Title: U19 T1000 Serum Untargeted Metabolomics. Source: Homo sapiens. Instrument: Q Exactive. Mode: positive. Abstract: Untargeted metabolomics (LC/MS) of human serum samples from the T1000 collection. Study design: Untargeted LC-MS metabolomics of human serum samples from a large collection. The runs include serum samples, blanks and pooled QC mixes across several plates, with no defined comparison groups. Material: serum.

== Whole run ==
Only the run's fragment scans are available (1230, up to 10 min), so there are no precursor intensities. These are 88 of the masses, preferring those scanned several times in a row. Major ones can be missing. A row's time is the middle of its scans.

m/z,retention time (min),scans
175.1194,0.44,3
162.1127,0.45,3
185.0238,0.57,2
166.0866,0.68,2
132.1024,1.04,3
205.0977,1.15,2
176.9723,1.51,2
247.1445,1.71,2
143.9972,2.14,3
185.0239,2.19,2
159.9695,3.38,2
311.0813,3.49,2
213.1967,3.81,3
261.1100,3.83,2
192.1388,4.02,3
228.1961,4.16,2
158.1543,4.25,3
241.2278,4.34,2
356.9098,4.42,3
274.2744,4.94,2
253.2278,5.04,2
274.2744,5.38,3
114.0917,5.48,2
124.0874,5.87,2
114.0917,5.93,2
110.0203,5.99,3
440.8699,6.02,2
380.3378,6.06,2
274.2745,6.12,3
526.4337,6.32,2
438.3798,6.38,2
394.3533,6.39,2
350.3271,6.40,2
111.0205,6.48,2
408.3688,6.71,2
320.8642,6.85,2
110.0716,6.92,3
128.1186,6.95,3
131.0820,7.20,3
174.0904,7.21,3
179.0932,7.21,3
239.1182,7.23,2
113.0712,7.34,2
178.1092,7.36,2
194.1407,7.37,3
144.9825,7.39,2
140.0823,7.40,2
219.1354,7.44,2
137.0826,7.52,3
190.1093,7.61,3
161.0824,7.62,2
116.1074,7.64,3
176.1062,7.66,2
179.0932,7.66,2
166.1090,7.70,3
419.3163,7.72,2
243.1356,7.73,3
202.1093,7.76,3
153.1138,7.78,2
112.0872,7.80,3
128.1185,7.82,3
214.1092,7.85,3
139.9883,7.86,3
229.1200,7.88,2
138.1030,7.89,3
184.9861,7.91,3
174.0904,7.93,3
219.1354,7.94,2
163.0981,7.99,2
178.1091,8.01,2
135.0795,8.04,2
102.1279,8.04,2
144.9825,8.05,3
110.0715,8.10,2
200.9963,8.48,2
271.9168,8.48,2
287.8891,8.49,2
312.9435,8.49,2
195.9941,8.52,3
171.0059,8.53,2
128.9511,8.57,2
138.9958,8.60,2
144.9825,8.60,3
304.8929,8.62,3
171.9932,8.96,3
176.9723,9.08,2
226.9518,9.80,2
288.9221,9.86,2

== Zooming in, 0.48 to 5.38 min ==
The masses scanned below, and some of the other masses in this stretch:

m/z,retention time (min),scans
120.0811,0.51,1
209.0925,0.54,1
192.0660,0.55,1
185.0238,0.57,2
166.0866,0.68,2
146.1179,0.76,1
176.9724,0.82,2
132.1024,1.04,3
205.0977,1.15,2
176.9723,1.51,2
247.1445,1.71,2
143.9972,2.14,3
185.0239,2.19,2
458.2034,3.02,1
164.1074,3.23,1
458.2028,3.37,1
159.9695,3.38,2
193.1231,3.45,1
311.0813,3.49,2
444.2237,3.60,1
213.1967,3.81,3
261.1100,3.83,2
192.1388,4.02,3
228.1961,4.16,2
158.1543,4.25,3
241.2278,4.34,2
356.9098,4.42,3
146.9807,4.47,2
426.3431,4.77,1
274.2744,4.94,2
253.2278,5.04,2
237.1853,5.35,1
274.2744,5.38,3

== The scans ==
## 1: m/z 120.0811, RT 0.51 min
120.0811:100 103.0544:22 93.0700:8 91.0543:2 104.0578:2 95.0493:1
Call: Ion formula C8H10N+; adduct and structure open. May be an in-source fragment. (p = 1.00).
Peak assignments: 91.0543 C7H7+ loss of CH3N; 93.0700 C7H9+ loss of HCN; 103.0544 C8H7+ loss of NH3; 120.0811 C8H10N+ (precursor)

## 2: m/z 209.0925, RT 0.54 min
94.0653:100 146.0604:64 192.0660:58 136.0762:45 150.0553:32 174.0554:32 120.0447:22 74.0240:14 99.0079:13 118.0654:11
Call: C10H12N2O3, seen as [M+H]+. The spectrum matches Kynurenine, NC(CC(=O)c1ccccc1N)C(=O)O (MSI level 2).
Peak assignments: 74.0240 C2H4NO2+; 94.0653 C6H8N+; 99.0079 C4H3O3+; 118.0654 C8H8N+ loss of C2H5NO3; 120.0447 C7H6NO+ loss of C3H7NO2; 136.0762 C8H10NO+ loss of C2H3NO2; 146.0604 C9H8NO+ loss of CH5NO2; 150.0553 C8H8NO2+ loss of C2H5NO; 174.0554 C10H8NO2+ loss of H2O + NH3; 192.0660 C10H10NO3+ loss of NH3

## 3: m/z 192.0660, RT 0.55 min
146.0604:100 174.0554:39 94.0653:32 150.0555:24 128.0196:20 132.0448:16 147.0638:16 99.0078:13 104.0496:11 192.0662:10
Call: Appears at about the same time as scan 2, and the two masses fit one molecule, C10H12N2O3, as [M+H]+ there and [M+H-NH3]+ here. So this ion is probably C10H10NO3+.
Peak assignments: 94.0653 C6H8N+ loss of C4H2O3; 99.0078 C4H3O3+ loss of C6H7N; 104.0496 C7H6N+ loss of C3H4O3; 132.0448 C8H6NO+ loss of C2H4O2; 146.0604 C9H8NO+ loss of CH2O2; 150.0555 C8H8NO2+ loss of C2H2O; 174.0554 C10H8NO2+ loss of H2O; 192.0662 C10H10NO3+ (precursor)

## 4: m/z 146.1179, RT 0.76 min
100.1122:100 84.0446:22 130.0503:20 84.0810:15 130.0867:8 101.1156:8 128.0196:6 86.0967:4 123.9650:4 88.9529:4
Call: Level 3: related to the [M+H]+ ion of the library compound, CC(O)CNC(C)C(=O)O, with +CH2 -O (-1.9793 Da). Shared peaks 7, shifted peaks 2. That gives C7H15NO2 ([M+H]+). Treat the relationship as a lead only.
Peak assignments: 84.0446 C4H6NO+; 84.0810 C5H10N+ loss of C2H6O2; 86.0967 C5H12N+ loss of C2H4O2; 100.1122 C6H14N+ loss of CH2O2; 130.0867 C6H12NO2+ loss of CH4

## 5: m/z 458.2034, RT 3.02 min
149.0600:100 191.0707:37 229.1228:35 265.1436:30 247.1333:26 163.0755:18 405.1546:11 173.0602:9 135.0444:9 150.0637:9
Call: C21H32NO10+; most likely C21H28O10 as [M+NH4]+. No structure assigned. (p = 0.93).
Peak assignments: 135.0444 C8H7O2+; 149.0600 C9H9O2+; 163.0755 C10H11O2+; 173.0602 C11H9O2+; 191.0707 C11H11O3+; 229.1228 C15H17O2+; 247.1333 C15H19O3+; 265.1436 C15H21O4+; 405.1546 C21H25O8+ loss of 2 H2O + NH3

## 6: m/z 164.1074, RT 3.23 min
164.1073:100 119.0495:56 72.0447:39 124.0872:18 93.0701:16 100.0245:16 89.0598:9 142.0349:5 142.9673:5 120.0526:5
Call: C10H14NO+; most likely C10H13NO as [M+H]+. No structure assigned. (p = 0.98).
Structure candidates for C10H13NO [M+H]+, most likely first: n,n,3-trimethylbenzamide, Cc1cccc(C(=O)N(C)C)c1 (0.10); N,N-dimethylcyclohepta-1,3,6-triene-1-carboxamide, CN(C)C(=O)C1=CC=CCC=C1 (0.09); N,N,4-trimethylbenzamide, Cc1ccc(C(=O)N(C)C)cc1 (0.06); N,N,2-trimethylbenzamide, Cc1ccccc1C(=O)N(C)C (0.06); other (0.69)
Peak assignments: 72.0447 C3H6NO+ loss of C7H8; 93.0701 C7H9+ loss of C3H5NO; 119.0495 C8H7O+ loss of C2H7N; 164.1073 C10H14NO+ (precursor)

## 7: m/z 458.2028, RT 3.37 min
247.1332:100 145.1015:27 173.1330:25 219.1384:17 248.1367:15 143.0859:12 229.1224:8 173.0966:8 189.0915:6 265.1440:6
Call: C21H32NO10+; most likely C21H28O10 as [M+NH4]+. No structure assigned. (p = 0.96).
Peak assignments: 143.0859 C11H11+; 145.1015 C11H13+; 173.0966 C12H13O+; 173.1330 C13H17+; 189.0915 C12H13O2+; 219.1384 C14H19O2+; 229.1224 C15H17O2+; 247.1332 C15H19O3+; 265.1440 C15H21O4+

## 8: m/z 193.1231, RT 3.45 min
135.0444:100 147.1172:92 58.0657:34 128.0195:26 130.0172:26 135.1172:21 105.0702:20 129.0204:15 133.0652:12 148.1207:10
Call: C12H17O2+; most likely C12H16O2 as [M+H]+. No structure assigned. (p = 0.90).
Structure candidates for C12H16O2 [M+H]+, most likely first: Senkyunolide A, CCCCC1OC(=O)C2=C1CCC=C2 (0.37); 5-methyl-2-oxatricyclo[6.3.1.04,12]dodec-7-en-3-one, CC1CC=C2CCCC3OC(=O)C1C23 (0.08); CCC1(C)C2OC(=O)C3C=CCCC321 (0.03); other (0.52)
Peak assignments: 105.0702 C8H9+ loss of C4H8O2; 133.0652 C9H9O+ loss of C3H8O; 135.0444 C8H7O2+ loss of C4H10; 135.1172 C10H15+ loss of C2H2O2; 147.1172 C11H15+ loss of CH2O2

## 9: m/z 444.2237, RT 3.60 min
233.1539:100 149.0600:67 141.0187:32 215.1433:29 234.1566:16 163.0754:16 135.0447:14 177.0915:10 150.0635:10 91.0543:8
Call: C21H34NO9+; most likely C21H30O9 as [M+NH4]+. No structure assigned. (p = 0.98).
Peak assignments: 91.0543 C7H7+; 135.0447 C8H7O2+; 141.0187 C6H5O4+; 149.0600 C9H9O2+; 163.0754 C10H11O2+; 177.0915 C11H13O2+; 215.1433 C15H19O+; 233.1539 C15H21O2+

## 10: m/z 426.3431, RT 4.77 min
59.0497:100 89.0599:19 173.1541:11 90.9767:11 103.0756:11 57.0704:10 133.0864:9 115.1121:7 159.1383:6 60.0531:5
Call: C21H48NO7+; most likely C21H44O7 as [M+NH4]+. No structure assigned. (p = 0.92). Likely class: Organooxygen compounds.
Peak assignments: 57.0704 C4H9+; 59.0497 C3H7O+; 89.0599 C4H9O2+; 103.0756 C5H11O2+; 115.1121 C7H15O+; 133.0864 C6H13O3+; 159.1383 C9H19O2+; 173.1541 C10H21O2+

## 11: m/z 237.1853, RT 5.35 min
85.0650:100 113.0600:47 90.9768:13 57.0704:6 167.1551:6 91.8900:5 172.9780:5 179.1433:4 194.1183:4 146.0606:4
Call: Ion formula C15H25O2+; adduct and structure open. (p = 1.00).
Peak assignments: 57.0704 C4H9+; 85.0650 C5H9O+; 113.0600 C6H9O2+; 179.1433 C12H19O+ loss of C3H6O

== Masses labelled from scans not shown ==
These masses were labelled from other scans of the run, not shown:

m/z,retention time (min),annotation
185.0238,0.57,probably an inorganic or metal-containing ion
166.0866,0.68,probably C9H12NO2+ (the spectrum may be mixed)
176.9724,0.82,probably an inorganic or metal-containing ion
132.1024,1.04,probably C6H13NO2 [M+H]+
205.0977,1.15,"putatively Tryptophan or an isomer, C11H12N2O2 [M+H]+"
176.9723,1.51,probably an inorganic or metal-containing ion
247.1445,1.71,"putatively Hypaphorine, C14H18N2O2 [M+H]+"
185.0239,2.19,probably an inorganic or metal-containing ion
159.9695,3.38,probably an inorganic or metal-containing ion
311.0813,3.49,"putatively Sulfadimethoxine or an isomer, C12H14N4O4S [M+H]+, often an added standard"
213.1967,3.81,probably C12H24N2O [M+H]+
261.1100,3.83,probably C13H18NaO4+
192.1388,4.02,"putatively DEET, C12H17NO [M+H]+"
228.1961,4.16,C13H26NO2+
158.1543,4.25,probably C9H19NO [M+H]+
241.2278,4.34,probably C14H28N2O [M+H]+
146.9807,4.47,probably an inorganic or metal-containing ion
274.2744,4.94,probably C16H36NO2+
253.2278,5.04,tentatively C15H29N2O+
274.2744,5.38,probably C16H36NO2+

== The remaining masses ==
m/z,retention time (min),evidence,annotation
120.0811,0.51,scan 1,C8H10N+
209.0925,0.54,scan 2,"putatively Kynurenine, C10H12N2O3 [M+H]+"
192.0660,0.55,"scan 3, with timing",probably [M+H-NH3]+ of the molecule that gives 209.0925 (putatively Kynurenine)
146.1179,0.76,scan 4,probably C7H15NO2 [M+H]+
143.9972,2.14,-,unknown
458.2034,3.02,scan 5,probably C21H28O10 [M+NH4]+
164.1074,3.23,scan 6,probably C10H13NO [M+H]+
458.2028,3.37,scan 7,probably C21H28O10 [M+NH4]+
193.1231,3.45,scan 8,probably C12H16O2 [M+H]+
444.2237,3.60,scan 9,probably C21H30O9 [M+NH4]+
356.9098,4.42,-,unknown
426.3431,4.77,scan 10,probably C21H44O7 [M+NH4]+
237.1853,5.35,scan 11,C15H25O2+

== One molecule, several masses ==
- At 0.54 min, 2 masses probably come from one molecule, putatively Kynurenine (C10H12N2O3): 209.0925 [M+H]+ and 192.0660 [M+H-NH3]+.